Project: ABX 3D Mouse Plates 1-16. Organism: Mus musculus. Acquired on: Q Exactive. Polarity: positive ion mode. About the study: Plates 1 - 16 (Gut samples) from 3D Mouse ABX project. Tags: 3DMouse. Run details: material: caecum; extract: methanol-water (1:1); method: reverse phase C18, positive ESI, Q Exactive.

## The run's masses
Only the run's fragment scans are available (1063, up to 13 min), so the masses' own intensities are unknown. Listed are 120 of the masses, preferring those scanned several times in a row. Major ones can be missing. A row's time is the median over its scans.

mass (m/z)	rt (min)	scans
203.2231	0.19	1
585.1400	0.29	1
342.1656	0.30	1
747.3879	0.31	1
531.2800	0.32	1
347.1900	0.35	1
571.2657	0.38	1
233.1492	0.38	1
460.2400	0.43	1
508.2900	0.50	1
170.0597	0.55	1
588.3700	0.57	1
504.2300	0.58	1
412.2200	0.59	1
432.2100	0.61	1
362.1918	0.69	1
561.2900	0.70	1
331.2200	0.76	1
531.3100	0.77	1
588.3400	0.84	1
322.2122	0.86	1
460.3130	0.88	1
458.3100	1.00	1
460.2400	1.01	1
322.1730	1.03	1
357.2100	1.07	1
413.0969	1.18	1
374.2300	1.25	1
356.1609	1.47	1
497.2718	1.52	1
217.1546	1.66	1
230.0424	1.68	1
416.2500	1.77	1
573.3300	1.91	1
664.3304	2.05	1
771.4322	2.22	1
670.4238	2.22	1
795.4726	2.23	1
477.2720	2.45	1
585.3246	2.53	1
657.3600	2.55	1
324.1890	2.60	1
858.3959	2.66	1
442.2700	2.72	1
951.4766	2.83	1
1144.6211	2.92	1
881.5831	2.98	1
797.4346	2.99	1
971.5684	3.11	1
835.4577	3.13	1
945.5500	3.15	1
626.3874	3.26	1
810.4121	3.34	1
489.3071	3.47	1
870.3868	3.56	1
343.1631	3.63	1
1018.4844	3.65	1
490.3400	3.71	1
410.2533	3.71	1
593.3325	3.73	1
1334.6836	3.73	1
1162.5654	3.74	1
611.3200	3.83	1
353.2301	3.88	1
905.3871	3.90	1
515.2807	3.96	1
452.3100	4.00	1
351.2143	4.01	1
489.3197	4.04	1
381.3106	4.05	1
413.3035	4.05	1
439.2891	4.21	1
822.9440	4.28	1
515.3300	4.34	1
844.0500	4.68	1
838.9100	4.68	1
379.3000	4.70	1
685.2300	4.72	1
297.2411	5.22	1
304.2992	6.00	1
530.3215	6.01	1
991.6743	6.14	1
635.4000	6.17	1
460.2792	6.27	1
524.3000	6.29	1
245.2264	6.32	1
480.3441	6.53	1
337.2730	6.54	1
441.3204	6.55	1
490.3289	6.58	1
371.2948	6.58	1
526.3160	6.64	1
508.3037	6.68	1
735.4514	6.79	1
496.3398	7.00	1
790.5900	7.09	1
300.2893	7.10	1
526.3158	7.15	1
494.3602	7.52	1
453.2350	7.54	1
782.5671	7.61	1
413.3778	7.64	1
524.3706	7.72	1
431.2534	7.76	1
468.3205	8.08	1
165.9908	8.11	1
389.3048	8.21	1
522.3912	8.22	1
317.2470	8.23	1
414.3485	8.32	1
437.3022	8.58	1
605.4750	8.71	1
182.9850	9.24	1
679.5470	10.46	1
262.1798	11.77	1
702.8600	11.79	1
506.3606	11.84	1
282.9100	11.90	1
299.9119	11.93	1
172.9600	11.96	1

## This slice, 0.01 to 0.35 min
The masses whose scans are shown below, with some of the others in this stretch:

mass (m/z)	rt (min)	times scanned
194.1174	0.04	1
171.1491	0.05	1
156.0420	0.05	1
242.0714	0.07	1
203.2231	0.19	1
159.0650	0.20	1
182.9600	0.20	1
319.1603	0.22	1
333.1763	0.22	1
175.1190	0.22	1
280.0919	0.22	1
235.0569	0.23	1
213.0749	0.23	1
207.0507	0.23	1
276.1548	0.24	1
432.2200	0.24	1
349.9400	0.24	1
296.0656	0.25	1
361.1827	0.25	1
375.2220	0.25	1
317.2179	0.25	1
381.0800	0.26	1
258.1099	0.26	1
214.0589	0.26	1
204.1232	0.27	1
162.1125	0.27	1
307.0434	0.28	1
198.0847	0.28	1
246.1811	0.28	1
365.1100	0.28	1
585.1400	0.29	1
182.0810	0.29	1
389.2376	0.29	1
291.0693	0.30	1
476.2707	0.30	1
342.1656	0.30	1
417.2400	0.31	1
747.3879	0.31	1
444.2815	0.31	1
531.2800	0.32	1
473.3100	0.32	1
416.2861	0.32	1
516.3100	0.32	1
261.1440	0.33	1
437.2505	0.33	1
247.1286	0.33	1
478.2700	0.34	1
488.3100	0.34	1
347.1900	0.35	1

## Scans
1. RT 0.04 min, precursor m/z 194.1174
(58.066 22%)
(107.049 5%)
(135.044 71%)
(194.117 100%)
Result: Tentatively (4-carboxyphenyl)methyl-trimethylazanium, C[N+](C)(C)Cc1ccc(C(=O)O)cc1 (C11H16NO2, [M]+). Confidence 0.58.
Structure candidates for C11H16NO2 [M]+, most likely first: (4-carboxyphenyl)methyl-trimethylazanium, C[N+](C)(C)Cc1ccc(C(=O)O)cc1 0.58; (3-carboxyphenyl)methyl-trimethylazanium, C[N+](C)(C)Cc1cccc(C(=O)O)c1 0.06; other 0.36

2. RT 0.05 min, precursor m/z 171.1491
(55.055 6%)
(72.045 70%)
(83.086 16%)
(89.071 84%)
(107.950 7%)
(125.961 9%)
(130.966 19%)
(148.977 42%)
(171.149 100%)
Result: [M+H]+ of C9H18N2O; a weak lead is 3-Cyclohexyl-1,1-dimethylurea, CN(C)C(=O)NC1CCCCC1 or something close to it. Confidence 0.65.
Structure candidates for C9H18N2O [M+H]+, most likely first: 3-Cyclohexyl-1,1-dimethylurea, CN(C)C(=O)NC1CCCCC1 0.35; other 0.65

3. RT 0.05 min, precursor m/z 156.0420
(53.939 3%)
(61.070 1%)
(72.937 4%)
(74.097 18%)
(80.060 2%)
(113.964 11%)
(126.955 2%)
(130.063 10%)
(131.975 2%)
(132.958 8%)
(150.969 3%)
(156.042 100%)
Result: Reads as inorganic or metal-containing ion. This scan alone may not settle the call. Confidence 0.78.

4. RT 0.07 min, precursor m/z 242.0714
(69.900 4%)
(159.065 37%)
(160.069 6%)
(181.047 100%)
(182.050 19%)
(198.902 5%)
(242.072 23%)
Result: [M+Na]+ of C9H14O6, probably triacetin, CC(=O)OCC(COC(C)=O)OC(C)=O. Confidence 0.84. Likely class: Glycerolipids. The selected precursor is its M+1 isotope peak.

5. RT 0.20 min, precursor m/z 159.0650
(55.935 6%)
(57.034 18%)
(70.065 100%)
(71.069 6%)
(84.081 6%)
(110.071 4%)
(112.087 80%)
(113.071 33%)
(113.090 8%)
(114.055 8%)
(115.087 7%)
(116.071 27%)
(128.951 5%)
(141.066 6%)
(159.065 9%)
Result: Small ions: 114.055 C5H8NO2+, 113.071 C5H9N2O+, 57.034 C3H5O+.

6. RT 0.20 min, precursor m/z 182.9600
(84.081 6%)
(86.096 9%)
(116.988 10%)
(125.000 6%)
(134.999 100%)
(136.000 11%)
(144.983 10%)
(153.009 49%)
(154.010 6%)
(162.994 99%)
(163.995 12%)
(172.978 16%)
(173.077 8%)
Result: Likely calcium adduct ion: CaC6H2NO2Na+. Confidence 0.59.

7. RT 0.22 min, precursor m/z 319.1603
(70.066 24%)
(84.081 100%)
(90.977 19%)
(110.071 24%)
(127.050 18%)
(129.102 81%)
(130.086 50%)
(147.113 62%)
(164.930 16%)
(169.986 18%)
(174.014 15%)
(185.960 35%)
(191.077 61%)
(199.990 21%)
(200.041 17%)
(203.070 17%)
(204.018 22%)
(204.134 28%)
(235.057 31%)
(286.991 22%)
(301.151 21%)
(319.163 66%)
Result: Ion formula probably C12H23N4O6+. Confidence 0.54.
Structure candidates for C12H22N4O6 [M+H]+, most likely first: glycylaspartyllysine, NCCCCC(NC(=O)C(CC(=O)O)NC(=O)CN)C(=O)O 0.21; aspartylglycyllysine, NCCCCC(NC(=O)CNC(=O)C(N)CC(=O)O)C(=O)O 0.10; Lys-Gly-Asp, NCCCCC(N)C(=O)NCC(=O)NC(CC(=O)O)C(=O)O 0.04; other 0.65

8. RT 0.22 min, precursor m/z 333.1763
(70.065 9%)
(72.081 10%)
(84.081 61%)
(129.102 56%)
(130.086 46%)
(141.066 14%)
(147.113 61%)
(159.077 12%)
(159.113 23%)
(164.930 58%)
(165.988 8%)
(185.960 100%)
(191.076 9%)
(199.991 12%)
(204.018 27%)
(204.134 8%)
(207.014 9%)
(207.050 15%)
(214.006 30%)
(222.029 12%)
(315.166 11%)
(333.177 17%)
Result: Ion formula probably C13H25N4O6+. Confidence 0.56.
Structure candidates for C13H24N4O6 [M+H]+, most likely first: Gly-Glu-Lys, NCCCCC(NC(=O)C(CCC(=O)O)NC(=O)CN)C(=O)O 0.09; Glu-Gly-Lys, NCCCCC(NC(=O)CNC(=O)C(N)CCC(=O)O)C(=O)O 0.05; NCCCCC(NC(=O)CNC(=O)CCC(N)C(=O)O)C(=O)O (in silico) 0.04; other 0.82

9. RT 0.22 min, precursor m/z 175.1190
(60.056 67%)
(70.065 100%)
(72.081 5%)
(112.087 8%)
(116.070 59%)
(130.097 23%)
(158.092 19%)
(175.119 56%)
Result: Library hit: Arginine; C6H14N4O2; [M+H]+; N=C(N)NCCCC(N)C(=O)O. Compound class: Organic acids and derivatives / Carboxylic acids and derivatives.

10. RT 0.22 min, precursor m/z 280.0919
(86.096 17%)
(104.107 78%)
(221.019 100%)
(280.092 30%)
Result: Best structure, with high confidence: Glycero-3-phosphocholine, C[N+](C)(C)CCOP(=O)([O-])OCC(O)CO (C8H20NO6P, [M+Na]+). Confidence 0.98. Likely class: Glycerophospholipids.
Structure candidates for C8H20NO6P [M+Na]+, most likely first: Glycero-3-phosphocholine, C[N+](C)(C)CCOP(=O)([O-])OCC(O)CO 0.98; other 0.02

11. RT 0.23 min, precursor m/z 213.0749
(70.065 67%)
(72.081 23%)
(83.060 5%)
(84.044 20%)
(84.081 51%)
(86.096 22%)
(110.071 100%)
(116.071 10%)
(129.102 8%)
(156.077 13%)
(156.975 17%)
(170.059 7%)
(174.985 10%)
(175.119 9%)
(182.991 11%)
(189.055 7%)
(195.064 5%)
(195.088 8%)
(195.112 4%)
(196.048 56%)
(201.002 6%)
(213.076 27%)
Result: Comes out with scan 9, and together they fit one molecule, C6H14N4O2, as [M+H]+ there and [M+K]+ here. [M+K]+ of C6H14N4O2; a weak lead is Arginine, NC(N)=NCCCC(N)C(=O)O or something close to it. Confidence 0.56. Likely class: Carboxylic acids and derivatives.
Structure candidates for C6H14N4O2 [M+K]+, most likely first: Arginine, NC(N)=NCCCC(N)C(=O)O 0.32; other 0.68

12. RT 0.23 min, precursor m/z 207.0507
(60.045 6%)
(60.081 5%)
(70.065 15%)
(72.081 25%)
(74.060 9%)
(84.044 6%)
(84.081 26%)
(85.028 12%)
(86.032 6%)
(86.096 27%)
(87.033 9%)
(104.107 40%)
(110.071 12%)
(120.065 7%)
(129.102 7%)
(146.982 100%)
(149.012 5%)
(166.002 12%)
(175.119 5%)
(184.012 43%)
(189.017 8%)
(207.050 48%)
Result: Small ions: 110.071 C5H8N3+, 85.028 C4H5O2+, 84.044 C4H6NO+, 60.045 C2H6NO+.

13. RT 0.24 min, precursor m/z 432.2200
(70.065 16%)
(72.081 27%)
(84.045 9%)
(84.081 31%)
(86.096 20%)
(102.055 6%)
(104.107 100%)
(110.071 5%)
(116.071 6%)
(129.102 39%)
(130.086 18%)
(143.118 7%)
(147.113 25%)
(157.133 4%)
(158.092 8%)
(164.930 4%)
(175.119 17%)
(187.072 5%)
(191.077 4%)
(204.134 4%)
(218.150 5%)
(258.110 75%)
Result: Small ions: 147.113 C6H15N2O2+, 104.107 C5H14NO+, 86.096 C5H12N+, 84.081 C5H10N+, 72.081 C4H10N+.

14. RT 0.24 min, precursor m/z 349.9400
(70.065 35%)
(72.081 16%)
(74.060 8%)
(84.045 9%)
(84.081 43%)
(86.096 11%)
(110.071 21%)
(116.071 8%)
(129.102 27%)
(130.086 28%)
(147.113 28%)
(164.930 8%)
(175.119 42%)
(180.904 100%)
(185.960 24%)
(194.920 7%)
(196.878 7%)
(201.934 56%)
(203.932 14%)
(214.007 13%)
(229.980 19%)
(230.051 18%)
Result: Small ions: 147.113 C6H15N2O2+, 130.086 C6H12NO2+, 110.071 C5H8N3+, 84.081 C5H10N+, 70.065 C4H8N+.

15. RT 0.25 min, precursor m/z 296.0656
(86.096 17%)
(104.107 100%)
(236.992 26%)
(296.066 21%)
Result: Comes out with scan 10, and together they fit one molecule, C8H20NO6P, as [M+Na]+ there and [M+K]+ here. [M+K]+ of C8H20NO6P, probably Glycero-3-phosphocholine, C[N+](C)(C)CCOP(=O)([O-])OCC(O)CO. Confidence 0.87. Likely class: Glycerophospholipids.
Structure candidates for C8H20NO6P [M+K]+, most likely first: Glycero-3-phosphocholine, C[N+](C)(C)CCOP(=O)([O-])OCC(O)CO 0.87; other 0.13

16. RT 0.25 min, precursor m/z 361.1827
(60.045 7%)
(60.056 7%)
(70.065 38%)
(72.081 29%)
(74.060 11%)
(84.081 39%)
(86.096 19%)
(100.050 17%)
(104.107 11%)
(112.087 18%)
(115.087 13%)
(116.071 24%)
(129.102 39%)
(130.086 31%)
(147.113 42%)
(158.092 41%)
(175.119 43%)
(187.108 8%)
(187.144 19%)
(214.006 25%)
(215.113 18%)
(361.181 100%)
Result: Tentative formulas, best first: C13H25N6O6+, score 0.24. Small ions: 158.092 C6H12N3O2+, 147.113 C6H15N2O2+, 130.086 C6H12NO2+, 84.081 C5H10N+, 70.065 C4H8N+.

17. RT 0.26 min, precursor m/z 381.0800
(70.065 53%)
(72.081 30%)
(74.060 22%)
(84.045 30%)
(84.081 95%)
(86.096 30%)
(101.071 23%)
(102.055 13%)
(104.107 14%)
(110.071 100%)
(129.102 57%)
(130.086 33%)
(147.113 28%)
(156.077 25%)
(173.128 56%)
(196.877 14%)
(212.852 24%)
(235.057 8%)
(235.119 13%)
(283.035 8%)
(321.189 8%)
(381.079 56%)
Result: Reads as inorganic or metal-containing ion. This scan alone may not settle the call. Confidence 0.69.

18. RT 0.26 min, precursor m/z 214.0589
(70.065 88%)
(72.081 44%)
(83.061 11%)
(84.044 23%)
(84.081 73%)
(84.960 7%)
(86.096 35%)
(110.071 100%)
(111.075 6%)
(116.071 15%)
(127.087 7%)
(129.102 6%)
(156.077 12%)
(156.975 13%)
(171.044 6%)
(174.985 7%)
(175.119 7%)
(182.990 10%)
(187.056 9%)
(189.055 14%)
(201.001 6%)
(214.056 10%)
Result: Tentatively Citrulline, NC(=O)NCCCC(N)C(=O)O (C6H13N3O3, [M+K]+). Confidence 0.64.
Structure candidates for C6H13N3O3 [M+K]+, most likely first: Citrulline, NC(=O)NCCCC(N)C(=O)O 0.64; other 0.36

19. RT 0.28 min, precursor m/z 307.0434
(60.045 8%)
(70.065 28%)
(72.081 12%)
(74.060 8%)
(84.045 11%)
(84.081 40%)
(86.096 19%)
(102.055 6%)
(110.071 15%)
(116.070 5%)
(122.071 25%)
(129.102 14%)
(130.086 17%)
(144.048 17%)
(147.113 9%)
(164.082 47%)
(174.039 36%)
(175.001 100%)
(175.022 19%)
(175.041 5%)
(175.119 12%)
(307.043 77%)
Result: Tentatively Inosine, O=c1nc[nH]c2c1ncn2C1OC(CO)C(O)C1O (C10H12N4O5, [M+K]+). Confidence 0.65.

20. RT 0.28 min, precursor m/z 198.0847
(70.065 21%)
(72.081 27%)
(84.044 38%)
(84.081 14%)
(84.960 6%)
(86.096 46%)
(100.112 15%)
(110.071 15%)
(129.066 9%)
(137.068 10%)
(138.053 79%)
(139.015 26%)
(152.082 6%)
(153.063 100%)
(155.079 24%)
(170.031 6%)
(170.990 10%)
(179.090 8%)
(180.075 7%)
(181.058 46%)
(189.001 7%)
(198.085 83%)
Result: Appears at about the same time as scan 18, and the two masses fit one molecule, C6H13N3O3, as [M+K]+ there and [M+Na]+ here. Going by this scan only: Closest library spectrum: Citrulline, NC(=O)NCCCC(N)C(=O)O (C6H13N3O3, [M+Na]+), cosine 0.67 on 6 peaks; too weak to name it. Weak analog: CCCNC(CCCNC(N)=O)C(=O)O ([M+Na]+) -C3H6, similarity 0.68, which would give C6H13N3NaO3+. Tentative formulas, best first: C6H13N3NaO3+, score 0.85. Top candidate: [M+Na]+ of C6H13N3O3. Mass differences fit NH3 to 181.058, HNCO to 155.079, CH3NO to 153.063. Small ions: 129.066 C5H9N2O2+, 84.044 C4H6NO+, 72.081 C4H10N+, 70.065 C4H8N+.

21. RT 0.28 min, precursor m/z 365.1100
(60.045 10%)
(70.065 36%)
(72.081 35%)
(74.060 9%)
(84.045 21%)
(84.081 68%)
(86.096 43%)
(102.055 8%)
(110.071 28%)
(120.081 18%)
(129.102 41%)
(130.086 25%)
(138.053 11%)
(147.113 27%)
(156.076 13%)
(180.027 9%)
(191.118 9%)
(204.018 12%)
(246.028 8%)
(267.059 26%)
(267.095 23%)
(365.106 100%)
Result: Tentative formulas, best first: C18H16F3N2O3+, score 0.57. Top candidate: [M+H]+ of C18H15F3N2O3. Small ions: 86.096 C5H12N+, 84.081 C5H10N+, 72.081 C4H10N+, 70.065 C4H8N+.

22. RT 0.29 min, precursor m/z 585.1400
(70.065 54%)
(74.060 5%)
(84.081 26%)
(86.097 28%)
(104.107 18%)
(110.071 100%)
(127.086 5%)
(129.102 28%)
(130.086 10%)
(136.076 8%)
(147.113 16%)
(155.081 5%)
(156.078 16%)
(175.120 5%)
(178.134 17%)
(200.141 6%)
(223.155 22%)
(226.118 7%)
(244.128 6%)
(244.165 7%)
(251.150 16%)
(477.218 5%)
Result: Small ions: 110.071 C5H8N3+, 104.107 C5H14NO+, 86.097 C5H12N+, 84.081 C5H10N+, 70.065 C4H8N+.

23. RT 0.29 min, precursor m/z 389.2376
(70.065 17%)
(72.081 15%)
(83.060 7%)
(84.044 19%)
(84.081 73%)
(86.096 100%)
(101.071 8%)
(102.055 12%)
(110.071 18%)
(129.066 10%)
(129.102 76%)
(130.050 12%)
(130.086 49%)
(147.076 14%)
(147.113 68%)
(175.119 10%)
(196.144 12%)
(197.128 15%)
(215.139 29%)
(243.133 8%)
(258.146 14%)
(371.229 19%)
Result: [M+H]+ of C17H32N4O6; a weak lead is glutamylleucyllysine, CC(C)CC(NC(=O)C(N)CCC(=O)O)C(=O)NC(CCCCN)C(=O)O or something close to it. Confidence 0.52. Likely class: Polypeptides.
Structure candidates for C17H32N4O6 [M+H]+, most likely first: glutamylleucyllysine, CC(C)CC(NC(=O)C(N)CCC(=O)O)C(=O)NC(CCCCN)C(=O)O 0.21; leucylglutamyllysine, CC(C)CC(N)C(=O)NC(CCC(=O)O)C(=O)NC(CCCCN)C(=O)O 0.09; glutamylisoleucyllysine, CCC(C)C(NC(=O)C(N)CCC(=O)O)C(=O)NC(CCCCN)C(=O)O 0.06; IEK, CCC(C)C(N)C(=O)NC(CCC(=O)O)C(=O)NC(CCCCN)C(=O)O 0.04; other 0.60

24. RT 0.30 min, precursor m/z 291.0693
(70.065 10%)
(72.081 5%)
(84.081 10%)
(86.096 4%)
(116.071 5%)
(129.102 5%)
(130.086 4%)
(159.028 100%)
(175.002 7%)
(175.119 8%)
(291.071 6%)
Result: Elutes with scan 19, and the two masses fit one molecule, C10H12N4O5, as [M+K]+ there and [M+Na]+ here. Tentatively Inosine, O=c1nc[nH]c2c1ncn2C1OC(CO)C(O)C1O (C10H12N4O5, [M+Na]+). Confidence 0.64. Likely class: Purine nucleosides.
Structure candidates for C10H12N4O5 [M+Na]+, most likely first: Inosine, O=c1nc[nH]c2c1ncn2C1OC(CO)C(O)C1O 0.64; 2-(hydroxymethyl)-5-(7H-purin-6-yloxy)oxolane-3,4-diol, OCC1OC(Oc2ncnc3nc[nH]c23)C(O)C1O 0.04; other 0.32

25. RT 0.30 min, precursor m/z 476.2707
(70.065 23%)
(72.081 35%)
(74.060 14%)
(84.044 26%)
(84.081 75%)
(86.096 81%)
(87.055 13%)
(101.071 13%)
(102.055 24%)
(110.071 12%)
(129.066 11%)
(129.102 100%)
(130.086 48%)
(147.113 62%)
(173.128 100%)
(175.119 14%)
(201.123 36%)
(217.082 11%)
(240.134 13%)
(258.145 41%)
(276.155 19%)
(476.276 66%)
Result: Tentative formulas, best first: C20H38N5O8+, score 0.19. Small ions: 173.128 C8H17N2O2+, 147.113 C6H15N2O2+, 130.086 C6H12NO2+, 86.096 C5H12N+, 84.081 C5H10N+.

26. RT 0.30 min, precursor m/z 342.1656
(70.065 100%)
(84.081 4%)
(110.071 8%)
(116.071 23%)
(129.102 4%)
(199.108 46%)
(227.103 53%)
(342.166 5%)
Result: Likely Pro-Glu-Pro, O=C(O)CCC(NC(=O)C1CCCN1)C(=O)N1CCCC1C(=O)O or a close isomer (C15H23N3O6, [M+H]+). Confidence 0.73. Likely class: Polypeptides.

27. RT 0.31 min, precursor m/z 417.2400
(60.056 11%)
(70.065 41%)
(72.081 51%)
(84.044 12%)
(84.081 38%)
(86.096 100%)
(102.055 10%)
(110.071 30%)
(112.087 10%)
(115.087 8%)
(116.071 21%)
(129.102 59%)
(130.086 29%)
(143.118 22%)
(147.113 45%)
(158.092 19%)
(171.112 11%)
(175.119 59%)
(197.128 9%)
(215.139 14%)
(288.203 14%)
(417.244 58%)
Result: Small ions: 147.113 C6H15N2O2+, 86.096 C5H12N+, 84.081 C5H10N+, 72.081 C4H10N+, 70.065 C4H8N+.

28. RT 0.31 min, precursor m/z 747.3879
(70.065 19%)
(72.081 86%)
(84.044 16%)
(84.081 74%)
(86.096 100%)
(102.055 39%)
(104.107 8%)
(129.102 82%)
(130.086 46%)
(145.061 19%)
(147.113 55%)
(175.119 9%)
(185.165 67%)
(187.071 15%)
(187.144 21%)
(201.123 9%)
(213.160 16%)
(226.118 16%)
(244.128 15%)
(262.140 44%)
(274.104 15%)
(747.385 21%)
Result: [M+H]+ of C31H54N8O13; a weak lead is CC(C)CC(NC(=O)C(N)C(C)C)C(=O)NC(CO)C(=O)NCC(=O)NC(CCC(=O)O)C(=O)NC(CC(=O)O)C(=O)NC(CCCCN)C(=O)O or something close to it. Confidence 0.52.
Structure candidates for C31H54N8O13 [M+H]+, most likely first: CC(C)CC(NC(=O)C(N)C(C)C)C(=O)NC(CO)C(=O)NCC(=O)NC(CCC(=O)O)C(=O)NC(CC(=O)O)C(=O)NC(CCCCN)C(=O)O 0.33; other 0.67

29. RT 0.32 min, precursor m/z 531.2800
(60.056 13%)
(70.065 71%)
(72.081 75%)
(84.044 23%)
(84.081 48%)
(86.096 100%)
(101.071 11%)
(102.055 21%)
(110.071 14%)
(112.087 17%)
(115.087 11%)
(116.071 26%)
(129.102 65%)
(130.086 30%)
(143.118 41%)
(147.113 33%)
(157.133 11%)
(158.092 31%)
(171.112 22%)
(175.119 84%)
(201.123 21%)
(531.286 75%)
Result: Small ions: 143.118 C7H15N2O+, 86.096 C5H12N+, 84.081 C5H10N+, 72.081 C4H10N+, 70.065 C4H8N+.

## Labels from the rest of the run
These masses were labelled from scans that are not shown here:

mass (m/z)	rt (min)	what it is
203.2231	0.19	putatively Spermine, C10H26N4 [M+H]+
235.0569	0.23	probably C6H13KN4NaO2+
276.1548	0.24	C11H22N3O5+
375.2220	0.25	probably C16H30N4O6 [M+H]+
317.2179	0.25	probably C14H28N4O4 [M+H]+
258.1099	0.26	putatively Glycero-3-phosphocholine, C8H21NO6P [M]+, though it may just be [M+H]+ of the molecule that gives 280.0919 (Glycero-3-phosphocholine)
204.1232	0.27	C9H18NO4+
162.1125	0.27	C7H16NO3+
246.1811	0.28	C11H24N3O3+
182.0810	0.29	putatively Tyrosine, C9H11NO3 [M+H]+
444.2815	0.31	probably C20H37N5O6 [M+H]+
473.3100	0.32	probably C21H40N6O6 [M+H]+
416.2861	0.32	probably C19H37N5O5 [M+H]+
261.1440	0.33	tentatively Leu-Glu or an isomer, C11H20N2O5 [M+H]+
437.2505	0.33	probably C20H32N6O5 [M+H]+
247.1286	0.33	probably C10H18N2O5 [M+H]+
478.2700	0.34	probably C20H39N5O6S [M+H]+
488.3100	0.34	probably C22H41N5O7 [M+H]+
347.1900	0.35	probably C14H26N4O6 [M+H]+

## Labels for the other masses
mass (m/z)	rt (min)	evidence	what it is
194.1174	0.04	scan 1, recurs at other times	tentatively (4-carboxyphenyl)methyl-trimethylazanium, C11H16NO2 [M]+, usually a lab contaminant (perhaps background, or a peak's tail)
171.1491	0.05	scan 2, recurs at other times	tentatively 3-Cyclohexyl-1,1-dimethylurea or an isomer, C9H18N2O [M+H]+ (perhaps background, or a peak's tail)
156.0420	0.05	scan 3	probably an inorganic or metal-containing ion
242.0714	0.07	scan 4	perhaps an isotope peak of C9H14NaO6+
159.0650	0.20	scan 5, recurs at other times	unassigned (perhaps background, or a peak's tail)
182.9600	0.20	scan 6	probably a calcium adduct ion
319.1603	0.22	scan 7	tentatively C12H23N4O6+
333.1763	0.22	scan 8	tentatively C13H25N4O6+
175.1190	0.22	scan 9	putatively Arginine, C6H14N4O2 [M+H]+
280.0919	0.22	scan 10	Glycero-3-phosphocholine, C8H20NO6P [M+Na]+
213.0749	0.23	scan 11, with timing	probably [M+K]+ of the molecule that gives 175.1190 (putatively Arginine)
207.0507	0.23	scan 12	unassigned
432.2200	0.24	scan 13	unassigned
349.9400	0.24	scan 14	unassigned
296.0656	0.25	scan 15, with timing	probably [M+K]+ of the molecule that gives 280.0919 (Glycero-3-phosphocholine)
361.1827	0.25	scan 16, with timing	probably [M+2Na-H]+ of the molecule that gives 317.2179 (C14H28N4O4)
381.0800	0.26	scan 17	probably an inorganic or metal-containing ion
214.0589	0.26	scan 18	tentatively Citrulline, C6H13N3O3 [M+K]+
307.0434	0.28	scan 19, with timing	probably [M+K]+ of the molecule that gives 291.0693 (tentatively Inosine)
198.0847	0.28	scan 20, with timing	probably [M+Na]+ of the molecule that gives 214.0589 (tentatively Citrulline)
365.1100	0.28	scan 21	unassigned
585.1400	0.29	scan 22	unassigned
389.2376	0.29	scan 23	tentatively glutamylleucyllysine or an isomer, C17H32N4O6 [M+H]+
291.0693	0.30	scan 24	tentatively Inosine, C10H12N4O5 [M+Na]+
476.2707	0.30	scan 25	unassigned
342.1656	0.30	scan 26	likely Pro-Glu-Pro or an isomer, C15H23N3O6 [M+H]+
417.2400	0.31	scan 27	unassigned
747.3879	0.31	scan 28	tentatively CC(C)CC(NC(=O)C(N)C(C)C)C(=O)NC(CO)C(=O)NCC(=O)NC(CCC(=O)O)C(=O)NC(CC(=O)O)C(=O)NC(CCCCN)C(=O)O or an isomer, C31H54N8O13 [M+H]+
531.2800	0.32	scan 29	unassigned
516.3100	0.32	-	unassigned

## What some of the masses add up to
- At 0.22 min, 2 masses probably come from one molecule, putatively Arginine (C6H14N4O2): 175.1190 [M+H]+ and 213.0749 [M+K]+.
- At 0.22 min, 2 masses probably come from one molecule, Glycero-3-phosphocholine (C8H20NO6P): 280.0919 [M+Na]+ and 296.0656 [M+K]+.
- At 0.25 min, 2 masses probably come from one molecule, C14H28N4O4: 317.2179 [M+H]+ and 361.1827 [M+2Na-H]+.
- At 0.26 min, 2 masses probably come from one molecule, tentatively Citrulline (C6H13N3O3): 214.0589 [M+K]+ and 198.0847 [M+Na]+.
- At 0.30 min, 2 masses probably come from one molecule, tentatively Inosine (C10H12N4O5): 291.0693 [M+Na]+ and 307.0434 [M+K]+.